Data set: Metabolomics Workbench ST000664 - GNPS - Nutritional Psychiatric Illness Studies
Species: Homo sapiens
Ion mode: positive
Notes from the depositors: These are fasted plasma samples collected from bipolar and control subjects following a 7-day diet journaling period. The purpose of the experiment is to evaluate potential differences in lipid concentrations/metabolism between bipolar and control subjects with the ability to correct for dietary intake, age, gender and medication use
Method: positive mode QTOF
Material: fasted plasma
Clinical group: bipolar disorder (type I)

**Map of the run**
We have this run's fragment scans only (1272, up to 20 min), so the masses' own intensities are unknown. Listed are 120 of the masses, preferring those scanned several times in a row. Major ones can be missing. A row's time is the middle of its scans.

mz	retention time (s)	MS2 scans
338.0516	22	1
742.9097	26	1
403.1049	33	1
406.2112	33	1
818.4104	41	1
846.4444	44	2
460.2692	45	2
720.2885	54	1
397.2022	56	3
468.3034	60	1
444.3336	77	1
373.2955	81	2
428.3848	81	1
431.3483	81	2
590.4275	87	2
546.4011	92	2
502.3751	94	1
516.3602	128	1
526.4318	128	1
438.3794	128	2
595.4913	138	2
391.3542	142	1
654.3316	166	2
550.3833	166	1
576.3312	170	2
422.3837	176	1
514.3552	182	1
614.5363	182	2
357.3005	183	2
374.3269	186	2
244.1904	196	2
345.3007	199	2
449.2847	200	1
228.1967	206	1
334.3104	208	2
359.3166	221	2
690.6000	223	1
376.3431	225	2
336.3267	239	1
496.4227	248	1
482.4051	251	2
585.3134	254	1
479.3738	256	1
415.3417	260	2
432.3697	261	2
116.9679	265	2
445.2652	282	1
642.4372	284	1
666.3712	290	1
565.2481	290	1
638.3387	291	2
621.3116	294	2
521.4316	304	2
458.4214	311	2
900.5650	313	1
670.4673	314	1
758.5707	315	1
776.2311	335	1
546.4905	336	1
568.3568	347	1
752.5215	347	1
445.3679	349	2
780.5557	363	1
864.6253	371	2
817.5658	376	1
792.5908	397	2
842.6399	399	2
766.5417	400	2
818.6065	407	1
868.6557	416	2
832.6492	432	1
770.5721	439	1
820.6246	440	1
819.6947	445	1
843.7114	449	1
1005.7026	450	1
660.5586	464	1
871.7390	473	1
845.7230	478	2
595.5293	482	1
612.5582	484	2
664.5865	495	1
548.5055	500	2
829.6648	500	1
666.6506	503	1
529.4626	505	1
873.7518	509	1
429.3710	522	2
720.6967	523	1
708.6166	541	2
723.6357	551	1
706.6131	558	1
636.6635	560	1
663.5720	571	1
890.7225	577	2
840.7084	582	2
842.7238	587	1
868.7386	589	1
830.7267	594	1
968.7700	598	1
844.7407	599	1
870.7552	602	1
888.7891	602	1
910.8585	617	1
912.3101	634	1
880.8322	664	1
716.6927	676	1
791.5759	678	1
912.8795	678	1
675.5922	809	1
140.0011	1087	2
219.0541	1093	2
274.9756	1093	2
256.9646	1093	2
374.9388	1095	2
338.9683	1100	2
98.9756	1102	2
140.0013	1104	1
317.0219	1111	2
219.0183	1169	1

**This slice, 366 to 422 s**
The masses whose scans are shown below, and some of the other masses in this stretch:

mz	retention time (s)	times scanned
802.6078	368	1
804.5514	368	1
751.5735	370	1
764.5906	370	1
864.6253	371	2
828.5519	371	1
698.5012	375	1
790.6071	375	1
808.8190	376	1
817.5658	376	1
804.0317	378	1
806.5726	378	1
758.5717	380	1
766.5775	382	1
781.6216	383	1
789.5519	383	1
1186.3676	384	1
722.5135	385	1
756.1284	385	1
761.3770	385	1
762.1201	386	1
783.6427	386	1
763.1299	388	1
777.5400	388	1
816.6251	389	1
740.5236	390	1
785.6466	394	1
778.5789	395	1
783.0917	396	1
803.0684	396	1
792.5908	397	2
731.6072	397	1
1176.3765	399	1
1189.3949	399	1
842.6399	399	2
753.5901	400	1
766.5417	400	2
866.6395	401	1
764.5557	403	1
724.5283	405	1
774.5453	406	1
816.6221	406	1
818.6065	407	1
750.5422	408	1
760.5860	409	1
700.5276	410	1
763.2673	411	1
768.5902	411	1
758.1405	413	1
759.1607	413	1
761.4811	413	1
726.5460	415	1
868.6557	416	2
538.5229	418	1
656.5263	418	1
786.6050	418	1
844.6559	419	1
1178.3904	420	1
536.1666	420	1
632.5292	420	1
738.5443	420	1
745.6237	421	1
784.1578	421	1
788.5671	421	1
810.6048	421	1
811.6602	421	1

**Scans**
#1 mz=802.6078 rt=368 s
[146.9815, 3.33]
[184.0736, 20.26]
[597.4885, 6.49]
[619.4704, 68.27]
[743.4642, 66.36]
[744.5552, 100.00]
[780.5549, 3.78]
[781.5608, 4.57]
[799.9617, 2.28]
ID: Tentative composition C43H85N3O8P+. This ion alone may not settle the call. Estimated probability 0.63.
Assigned peaks: 184.0736 = C5H15NO4P+; 619.4704 = C34H68O7P+ (C9H17N3O lost); 744.5552 = C41H79NO8P+ (C2H6N2 lost)

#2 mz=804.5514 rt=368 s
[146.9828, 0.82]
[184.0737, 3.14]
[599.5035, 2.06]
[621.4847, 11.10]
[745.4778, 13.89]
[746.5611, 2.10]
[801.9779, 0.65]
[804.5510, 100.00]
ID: Ion C44H80NNaO8P+, likely [M+Na]+ of C44H80NO8P; structure open. Estimated probability 0.74. Class: Glycerophospholipids.
Assigned peaks: 146.9828 = C2H5NaO4P+; 745.4778 = C41H71NaO8P+ (C3H9N lost); 804.5510 = C44H80NNaO8P+ precursor

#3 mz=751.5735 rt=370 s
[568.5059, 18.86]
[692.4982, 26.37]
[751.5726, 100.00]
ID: [M+Na]+ of SM 36:2;O2, C41H81N2O6P. Estimated probability 0.90.
Assigned peaks: 692.4982 = C38H72NNaO6P+ (C3H9N lost); 751.5726 = C41H81N2NaO6P+ precursor

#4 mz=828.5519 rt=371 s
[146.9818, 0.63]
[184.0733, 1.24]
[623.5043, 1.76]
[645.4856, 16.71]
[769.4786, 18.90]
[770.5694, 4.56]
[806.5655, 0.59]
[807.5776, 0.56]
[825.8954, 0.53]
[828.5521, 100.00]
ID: Ion C46H80NNaO8P+, likely [M+Na]+ of C46H80NO8P; structure open. Estimated probability 0.92. Class: Glycerophospholipids.
Assigned peaks: 769.4786 = C43H71NaO8P+ (C3H9N lost); 828.5521 = C46H80NNaO8P+ precursor

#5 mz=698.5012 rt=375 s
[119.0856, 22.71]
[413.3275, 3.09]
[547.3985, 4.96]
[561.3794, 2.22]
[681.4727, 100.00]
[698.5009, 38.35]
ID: Tentative composition C42H68NO7+. Estimated probability 0.58.
Candidates for C42H64O7 [M+NH4]+, with the chance of each: CCCCCCCCCCCCCCCCCC(=O)OCC(O)C1OC(c2ccc(C)c(C)c2)OC2COC(c3ccc(C)c(C)c3)OC21 (0.14); not listed (0.86)
Assigned peaks: 119.0856 = C9H11+; 547.3985 = C33H55O6+ (C9H13NO lost); 681.4727 = C42H65O7+ (NH3 lost); 698.5009 = C42H68NO7+ precursor

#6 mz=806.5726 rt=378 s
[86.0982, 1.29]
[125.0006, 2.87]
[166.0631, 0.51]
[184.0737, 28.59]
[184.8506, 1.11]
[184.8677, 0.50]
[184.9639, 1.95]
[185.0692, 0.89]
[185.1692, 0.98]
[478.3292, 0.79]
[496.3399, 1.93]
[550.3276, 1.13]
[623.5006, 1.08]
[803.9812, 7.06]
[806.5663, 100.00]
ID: PC 38:6, C46H80NO8P, [M+H]+; phosphatidylcholine by its class-specific fragments.
Assigned peaks: 125.0006 = C2H6O4P+; 184.0737 = C5H15NO4P+; 806.5663 = C46H81NO8P+ precursor

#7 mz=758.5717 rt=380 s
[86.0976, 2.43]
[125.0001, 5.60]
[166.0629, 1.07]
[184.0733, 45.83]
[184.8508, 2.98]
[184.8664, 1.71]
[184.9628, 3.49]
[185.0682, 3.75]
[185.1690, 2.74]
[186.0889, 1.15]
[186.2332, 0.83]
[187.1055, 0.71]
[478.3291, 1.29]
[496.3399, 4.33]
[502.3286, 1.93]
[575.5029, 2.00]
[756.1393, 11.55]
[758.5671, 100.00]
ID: [M+H]+ of PC 34:2, C42H80NO8P (rule-based lipid annotation).
Assigned peaks: 86.0976 = C5H12N+; 125.0001 = C2H6O4P+; 184.0733 = C5H15NO4P+; 496.3399 = C24H51NO7P+; 502.3286 = C26H49NO6P+; 575.5029 = C37H67O4+ (C5H14NO4P lost); 758.5671 = C42H81NO8P+ precursor

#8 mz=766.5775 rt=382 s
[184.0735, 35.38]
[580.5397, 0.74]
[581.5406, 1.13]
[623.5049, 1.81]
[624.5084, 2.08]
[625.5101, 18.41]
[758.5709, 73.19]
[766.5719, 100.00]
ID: Composition C44H81NO7P+; not identified further.

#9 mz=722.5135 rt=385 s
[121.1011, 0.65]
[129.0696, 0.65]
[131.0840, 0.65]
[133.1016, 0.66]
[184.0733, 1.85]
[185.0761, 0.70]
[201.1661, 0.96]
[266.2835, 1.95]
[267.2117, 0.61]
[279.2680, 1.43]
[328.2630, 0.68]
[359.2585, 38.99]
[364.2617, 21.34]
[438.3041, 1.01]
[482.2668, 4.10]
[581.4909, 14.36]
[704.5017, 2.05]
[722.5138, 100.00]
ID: Ion C41H73NO7P+, likely [M+H]+ of C41H72NO7P; structure open. Estimated probability 1.00. Class: Glycerophospholipids.
Assigned peaks: 184.0733 = C5H15NO4P+; 266.2835 = C18H36N+; 359.2585 = C23H35O3+; 482.2668 = C25H41NO6P+; 704.5017 = C41H71NO6P+ (H2O lost); 722.5138 = C41H73NO7P+ precursor

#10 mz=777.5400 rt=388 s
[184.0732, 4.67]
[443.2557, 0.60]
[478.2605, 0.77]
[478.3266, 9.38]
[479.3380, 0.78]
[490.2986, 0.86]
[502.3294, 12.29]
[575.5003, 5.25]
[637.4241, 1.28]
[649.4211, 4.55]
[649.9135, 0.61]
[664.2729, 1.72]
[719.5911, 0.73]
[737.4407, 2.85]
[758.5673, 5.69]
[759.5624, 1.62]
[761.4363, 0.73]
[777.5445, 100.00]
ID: Likely the lipid PS 34:2 (C40H74NO10P, [M+NH4]+). This scan alone may not settle the call. Estimated probability 0.71.
Assigned peaks: 184.0732 = C5H15NO4P+; 443.2557 = C23H40O6P+; 478.2605 = C22H41NO8P+; 479.3380 = C28H47O6+; 502.3294 = C26H49NO6P+; 575.5003 = C32H67N2O6+; 637.4241 = C31H62N2O9P+ (C9H16O lost); 777.5445 = C40H78N2O10P+ precursor

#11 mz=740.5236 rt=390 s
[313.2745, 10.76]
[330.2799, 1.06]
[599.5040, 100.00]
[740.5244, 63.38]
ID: Composition C41H75NO8P+; not identified further. Estimated probability 1.00. Class: Glycerophospholipids.
Assigned peaks: 313.2745 = C19H37O3+; 599.5040 = C39H67O4+ (C2H8NO4P lost); 740.5244 = C41H75NO8P+ precursor

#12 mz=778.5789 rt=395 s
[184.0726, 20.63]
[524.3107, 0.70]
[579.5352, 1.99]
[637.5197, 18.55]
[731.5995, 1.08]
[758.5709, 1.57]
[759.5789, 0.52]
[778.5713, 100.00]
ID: Tentative composition C45H81NO7P+. This scan alone may not settle the call. Estimated probability 0.55.
Assigned peaks: 184.0726 = C5H15NO4P+; 579.5352 = C37H71O4+ (C8H10NO3P lost); 778.5713 = C45H81NO7P+ precursor

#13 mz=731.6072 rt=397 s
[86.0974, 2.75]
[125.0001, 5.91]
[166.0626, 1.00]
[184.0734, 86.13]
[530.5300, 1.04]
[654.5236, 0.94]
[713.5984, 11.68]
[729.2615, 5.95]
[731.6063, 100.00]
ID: [M+H]+ of SM 36:1;O2, C41H83N2O6P (rule-based lipid annotation). Only the total of carbons and double bonds is known.
Assigned peaks: 125.0001 = C2H6O4P+; 184.0734 = C5H15NO4P+; 713.5984 = C41H82N2O5P+ (H2O lost); 731.6063 = C41H84N2O6P+ precursor

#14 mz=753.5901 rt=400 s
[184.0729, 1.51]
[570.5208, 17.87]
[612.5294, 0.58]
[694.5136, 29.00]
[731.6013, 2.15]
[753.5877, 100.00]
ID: Appears at about the same time as scan 13, and together they fit one molecule, C41H83N2O6P, as [M+H]+ there and [M+Na]+ here. Likely the lipid SM 36:1;O2 (C41H83N2O6P, [M+Na]+). Estimated probability 0.90.
Assigned peaks: 694.5136 = C38H74NNaO6P+ (C3H9N lost); 753.5877 = C41H83N2NaO6P+ precursor

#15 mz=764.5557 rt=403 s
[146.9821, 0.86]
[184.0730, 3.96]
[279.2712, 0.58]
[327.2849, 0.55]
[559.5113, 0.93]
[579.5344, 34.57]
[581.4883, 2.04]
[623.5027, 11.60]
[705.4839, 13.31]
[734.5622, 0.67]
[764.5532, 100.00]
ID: Likely the lipid PC O-34:3 (C42H80NO7P, [M+Na]+). This ion alone may not settle the call. Estimated probability 0.86.
Assigned peaks: 705.4839 = C39H71NaO7P+ (C3H9N lost); 764.5532 = C42H80NNaO7P+ precursor

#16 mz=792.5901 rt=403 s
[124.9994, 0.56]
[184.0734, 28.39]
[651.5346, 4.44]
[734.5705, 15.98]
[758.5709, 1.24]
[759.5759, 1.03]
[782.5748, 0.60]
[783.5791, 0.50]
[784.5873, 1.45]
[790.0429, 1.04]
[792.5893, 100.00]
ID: Lipid: PC O-38:6 (C46H82NO7P, [M+H]+). Only the total of carbons and double bonds is known.
Assigned peaks: 184.0734 = C5H15NO4P+; 792.5893 = C46H83NO7P+ precursor

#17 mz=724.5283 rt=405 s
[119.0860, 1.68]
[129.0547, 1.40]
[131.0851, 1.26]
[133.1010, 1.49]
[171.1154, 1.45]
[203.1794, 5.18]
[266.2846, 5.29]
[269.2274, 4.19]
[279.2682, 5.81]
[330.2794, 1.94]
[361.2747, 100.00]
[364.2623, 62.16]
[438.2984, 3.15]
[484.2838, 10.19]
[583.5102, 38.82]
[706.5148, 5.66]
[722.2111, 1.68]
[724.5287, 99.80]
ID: Tentatively the lipid PE O-36:5 (C41H74NO7P, [M+H]+). Estimated probability 0.59.
Assigned peaks: 203.1794 = C15H23+; 266.2846 = C18H36N+; 269.2274 = C20H29+; 279.2682 = C19H35O+; 361.2747 = C23H37O3+; 484.2838 = C25H43NO6P+; 583.5102 = C39H67O3+ (C2H8NO4P lost); 706.5148 = C41H73NO6P+ (H2O lost); 724.5287 = C41H75NO7P+ precursor

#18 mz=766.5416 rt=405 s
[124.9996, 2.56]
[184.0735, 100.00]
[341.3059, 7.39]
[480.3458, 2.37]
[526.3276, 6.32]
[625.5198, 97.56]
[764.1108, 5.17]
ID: Composition C43H77NO8P+; not identified further. Estimated probability 1.00. Class: Glycerophospholipids.
Assigned peaks: 184.0735 = C5H15NO4P+; 341.3059 = C21H41O3+; 526.3276 = C28H49NO6P+; 625.5198 = C41H69O4+ (C2H8NO4P lost)

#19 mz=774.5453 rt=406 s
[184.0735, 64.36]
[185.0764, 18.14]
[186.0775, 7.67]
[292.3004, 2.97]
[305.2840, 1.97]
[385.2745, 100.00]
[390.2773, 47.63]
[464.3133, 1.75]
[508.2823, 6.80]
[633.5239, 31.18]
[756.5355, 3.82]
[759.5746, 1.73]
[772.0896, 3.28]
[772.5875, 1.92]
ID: Composition C45H77NO7P+; not identified further. Estimated probability 1.00. Class: Glycerophospholipids.
Assigned peaks: 184.0735 = C5H15NO4P+; 508.2823 = C27H43NO6P+

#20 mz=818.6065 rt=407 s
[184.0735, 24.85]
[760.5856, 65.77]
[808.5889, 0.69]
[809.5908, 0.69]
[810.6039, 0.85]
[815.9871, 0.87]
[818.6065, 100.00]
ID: Composition C48H85NO7P+; not identified further. This scan alone may not settle the call.

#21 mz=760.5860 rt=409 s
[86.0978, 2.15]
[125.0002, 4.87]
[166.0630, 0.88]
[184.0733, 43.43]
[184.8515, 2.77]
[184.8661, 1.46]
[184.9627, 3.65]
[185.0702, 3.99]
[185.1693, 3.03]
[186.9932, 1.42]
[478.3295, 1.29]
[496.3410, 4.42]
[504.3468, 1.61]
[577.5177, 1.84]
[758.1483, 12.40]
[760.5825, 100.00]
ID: Fragments are those of a phosphatidylcholine. Mass fits PC 34:1, C42H82NO8P, as [M+H]+. Sum composition; the individual chains are not resolved.
Assigned peaks: 125.0002 = C2H6O4P+; 184.0733 = C5H15NO4P+; 496.3410 = C24H51NO7P+; 577.5177 = C37H69O4+ (C5H14NO4P lost); 760.5825 = C42H83NO8P+ precursor

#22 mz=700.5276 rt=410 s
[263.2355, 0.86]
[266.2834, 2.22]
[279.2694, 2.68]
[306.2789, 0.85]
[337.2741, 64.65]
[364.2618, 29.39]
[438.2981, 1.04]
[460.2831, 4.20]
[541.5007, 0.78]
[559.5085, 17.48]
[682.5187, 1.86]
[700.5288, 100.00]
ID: Tentatively the lipid PE O-34:3 (C39H74NO7P, [M+H]+). Estimated probability 0.58.
Assigned peaks: 279.2694 = C19H35O+; 337.2741 = C21H37O3+; 460.2831 = C23H43NO6P+; 559.5085 = C37H67O3+ (C2H8NO4P lost); 700.5288 = C39H75NO7P+ precursor

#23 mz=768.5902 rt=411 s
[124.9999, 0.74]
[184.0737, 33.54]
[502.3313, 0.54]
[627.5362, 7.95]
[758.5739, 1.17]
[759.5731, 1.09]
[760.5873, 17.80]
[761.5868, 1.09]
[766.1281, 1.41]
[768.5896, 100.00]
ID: Lipid: PC O-36:4 (C44H82NO7P, [M+H]+). Sum composition; the individual chains are not resolved.
Assigned peaks: 184.0737 = C5H15NO4P+; 627.5362 = C41H71O4+; 768.5896 = C44H83NO7P+ precursor

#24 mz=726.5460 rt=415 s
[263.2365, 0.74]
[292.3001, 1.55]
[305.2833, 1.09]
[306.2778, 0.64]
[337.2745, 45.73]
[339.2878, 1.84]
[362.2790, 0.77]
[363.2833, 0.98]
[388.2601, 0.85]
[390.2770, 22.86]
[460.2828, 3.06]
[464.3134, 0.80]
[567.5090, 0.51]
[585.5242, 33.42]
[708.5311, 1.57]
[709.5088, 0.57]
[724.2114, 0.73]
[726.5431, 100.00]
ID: [M+H]+ of PE O-36:4, C41H76NO7P. Estimated probability 0.99.
Assigned peaks: 337.2745 = C21H37O3+; 339.2878 = C21H39O3+; 390.2770 = C20H41NO4P+; 460.2828 = C23H43NO6P+; 585.5242 = C39H69O3+ (C2H8NO4P lost); 726.5431 = C41H77NO7P+ precursor

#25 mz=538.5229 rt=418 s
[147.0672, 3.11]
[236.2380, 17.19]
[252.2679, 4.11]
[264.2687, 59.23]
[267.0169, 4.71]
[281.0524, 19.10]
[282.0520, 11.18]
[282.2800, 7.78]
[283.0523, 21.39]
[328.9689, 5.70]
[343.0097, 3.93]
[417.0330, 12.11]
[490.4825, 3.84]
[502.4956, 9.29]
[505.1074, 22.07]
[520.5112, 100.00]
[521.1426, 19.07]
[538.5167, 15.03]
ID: Fragments are those of a ceramide. Mass fits Cer 18:1;O2/16:0, C34H67NO3, as [M+H]+.
Assigned peaks: 236.2380 = C16H30N+; 252.2679 = C17H34N+; 264.2687 = C18H34N+; 282.2800 = C18H36NO+; 502.4956 = C34H64NO+ (2 H2O lost); 520.5112 = C34H66NO2+ (H2O lost); 538.5167 = C34H68NO3+ precursor

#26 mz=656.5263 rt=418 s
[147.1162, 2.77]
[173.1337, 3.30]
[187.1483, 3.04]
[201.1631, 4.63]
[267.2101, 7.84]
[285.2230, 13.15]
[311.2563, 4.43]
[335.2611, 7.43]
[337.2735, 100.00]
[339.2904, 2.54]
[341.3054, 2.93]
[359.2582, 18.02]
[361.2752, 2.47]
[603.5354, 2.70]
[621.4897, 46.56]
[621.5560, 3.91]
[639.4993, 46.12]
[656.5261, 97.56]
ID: DG 18:2_20:5, C41H66O5, [M+NH4]+; diacylglycerol by its class-specific fragments.
Assigned peaks: 201.1631 = C15H21+; 267.2101 = C20H27+; 285.2230 = C20H29O+; 337.2735 = C21H37O3+; 359.2582 = C23H35O3+; 621.4897 = C41H65O4+ (H2O + NH3 lost); 639.4993 = C41H67O5+ (NH3 lost); 656.5261 = C41H70NO5+ precursor

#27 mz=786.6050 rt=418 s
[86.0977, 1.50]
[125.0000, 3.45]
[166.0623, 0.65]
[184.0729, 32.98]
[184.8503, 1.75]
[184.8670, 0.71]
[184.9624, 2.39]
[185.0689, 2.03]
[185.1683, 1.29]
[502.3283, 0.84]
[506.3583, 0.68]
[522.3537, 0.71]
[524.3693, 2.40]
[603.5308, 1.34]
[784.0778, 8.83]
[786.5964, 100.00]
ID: Fragments are those of a phosphatidylcholine. Mass fits PC 36:2, C44H84NO8P, as [M+H]+. Only the total of carbons and double bonds is known.
Assigned peaks: 125.0000 = C2H6O4P+; 184.0729 = C5H15NO4P+; 524.3693 = C26H55NO7P+; 786.5964 = C44H85NO8P+ precursor

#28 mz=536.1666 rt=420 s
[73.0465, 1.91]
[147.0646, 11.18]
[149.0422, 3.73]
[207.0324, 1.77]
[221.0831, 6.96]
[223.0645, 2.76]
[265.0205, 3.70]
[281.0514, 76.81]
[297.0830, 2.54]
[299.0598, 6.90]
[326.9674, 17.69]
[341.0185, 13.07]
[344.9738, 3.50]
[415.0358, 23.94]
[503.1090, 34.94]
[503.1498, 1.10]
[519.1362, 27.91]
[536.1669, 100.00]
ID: Likely siloxane background ion. Estimated probability 0.95.

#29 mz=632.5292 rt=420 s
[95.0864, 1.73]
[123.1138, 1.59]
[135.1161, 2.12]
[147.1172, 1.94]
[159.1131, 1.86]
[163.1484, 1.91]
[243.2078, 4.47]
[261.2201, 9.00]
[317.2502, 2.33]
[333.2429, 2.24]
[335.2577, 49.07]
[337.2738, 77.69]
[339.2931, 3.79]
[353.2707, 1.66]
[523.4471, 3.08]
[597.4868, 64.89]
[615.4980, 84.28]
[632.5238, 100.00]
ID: diacylglycerol; DG 18:2_18:3; C39H66O5; [M+NH4]+.
Assigned peaks: 261.2201 = C18H29O+; 335.2577 = C21H35O3+; 337.2738 = C21H37O3+; 597.4868 = C39H65O4+ (H2O + NH3 lost); 615.4980 = C39H67O5+ (NH3 lost); 632.5238 = C39H70NO5+ precursor

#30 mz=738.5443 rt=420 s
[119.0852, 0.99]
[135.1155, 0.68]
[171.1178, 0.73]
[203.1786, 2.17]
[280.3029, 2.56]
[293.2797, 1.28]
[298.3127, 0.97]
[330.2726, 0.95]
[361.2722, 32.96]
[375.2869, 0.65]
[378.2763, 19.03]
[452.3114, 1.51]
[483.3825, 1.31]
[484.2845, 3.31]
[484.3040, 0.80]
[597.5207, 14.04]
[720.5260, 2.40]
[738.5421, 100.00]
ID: Ion C42H77NO7P+, likely [M+H]+ of C42H76NO7P; structure open. Estimated probability 0.99. Class: Glycerophospholipids.
Assigned peaks: 203.1786 = C15H23+; 361.2722 = C23H37O3+; 378.2763 = C19H41NO4P+; 452.3114 = C22H47NO6P+; 484.2845 = C25H43NO6P+; 738.5421 = C42H77NO7P+ precursor

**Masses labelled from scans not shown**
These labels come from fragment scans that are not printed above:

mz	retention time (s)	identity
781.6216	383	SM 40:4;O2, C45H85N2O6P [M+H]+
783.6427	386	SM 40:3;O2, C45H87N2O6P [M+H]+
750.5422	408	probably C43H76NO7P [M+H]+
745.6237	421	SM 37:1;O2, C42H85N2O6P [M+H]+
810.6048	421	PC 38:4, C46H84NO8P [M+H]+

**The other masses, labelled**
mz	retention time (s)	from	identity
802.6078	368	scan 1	tentatively C43H85N3O8P+
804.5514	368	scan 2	probably C44H80NO8P [M+Na]+
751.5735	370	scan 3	SM 36:2;O2, C41H81N2O6P [M+Na]+
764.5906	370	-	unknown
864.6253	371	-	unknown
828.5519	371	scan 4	probably C46H80NO8P [M+Na]+
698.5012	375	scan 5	tentatively C42H68NO7+
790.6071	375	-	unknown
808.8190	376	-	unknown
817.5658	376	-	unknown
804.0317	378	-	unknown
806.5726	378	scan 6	PC 38:6, C46H80NO8P [M+H]+
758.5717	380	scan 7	PC 34:2, C42H80NO8P [M+H]+
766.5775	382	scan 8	probably C44H81NO7P+
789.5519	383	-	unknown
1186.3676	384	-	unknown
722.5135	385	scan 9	probably C41H72NO7P [M+H]+
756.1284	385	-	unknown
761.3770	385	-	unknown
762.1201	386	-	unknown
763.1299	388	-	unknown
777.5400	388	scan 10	likely PS 34:2, C40H74NO10P [M+NH4]+
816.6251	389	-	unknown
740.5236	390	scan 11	C41H75NO8P+
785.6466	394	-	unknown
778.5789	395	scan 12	tentatively C45H81NO7P+
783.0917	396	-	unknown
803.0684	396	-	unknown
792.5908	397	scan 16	PC O-38:6, C46H82NO7P [M+H]+
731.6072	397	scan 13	SM 36:1;O2, C41H83N2O6P [M+H]+
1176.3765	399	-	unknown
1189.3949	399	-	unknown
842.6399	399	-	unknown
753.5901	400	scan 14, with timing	probably [M+Na]+ of the molecule that gives 731.6072 (SM 36:1;O2)
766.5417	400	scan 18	C43H77NO8P+
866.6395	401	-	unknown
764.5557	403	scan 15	likely PC O-34:3, C42H80NO7P [M+Na]+
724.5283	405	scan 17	tentatively PE O-36:5, C41H74NO7P [M+H]+
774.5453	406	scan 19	C45H77NO7P+
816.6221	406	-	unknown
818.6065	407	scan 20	probably C48H85NO7P+
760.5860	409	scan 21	PC 34:1, C42H82NO8P [M+H]+
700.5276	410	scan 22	tentatively PE O-34:3, C39H74NO7P [M+H]+
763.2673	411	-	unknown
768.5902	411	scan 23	PC O-36:4, C44H82NO7P [M+H]+
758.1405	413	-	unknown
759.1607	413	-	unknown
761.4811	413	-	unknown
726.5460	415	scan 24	PE O-36:4, C41H76NO7P [M+H]+
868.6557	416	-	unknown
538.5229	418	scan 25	Cer 18:1;O2/16:0, C34H67NO3 [M+H]+
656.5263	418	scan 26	DG 18:2_20:5, C41H66O5 [M+NH4]+
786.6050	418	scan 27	PC 36:2, C44H84NO8P [M+H]+
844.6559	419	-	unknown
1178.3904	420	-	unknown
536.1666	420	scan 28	probably a siloxane background ion
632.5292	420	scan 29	DG 18:2_18:3, C39H66O5 [M+NH4]+
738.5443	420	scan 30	probably C42H76NO7P [M+H]+
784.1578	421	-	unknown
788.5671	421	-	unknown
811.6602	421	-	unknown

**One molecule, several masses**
- At 397 s, 2 masses probably come from one molecule, SM 36:1;O2 (C41H83N2O6P): 731.6072 [M+H]+ and 753.5901 [M+Na]+.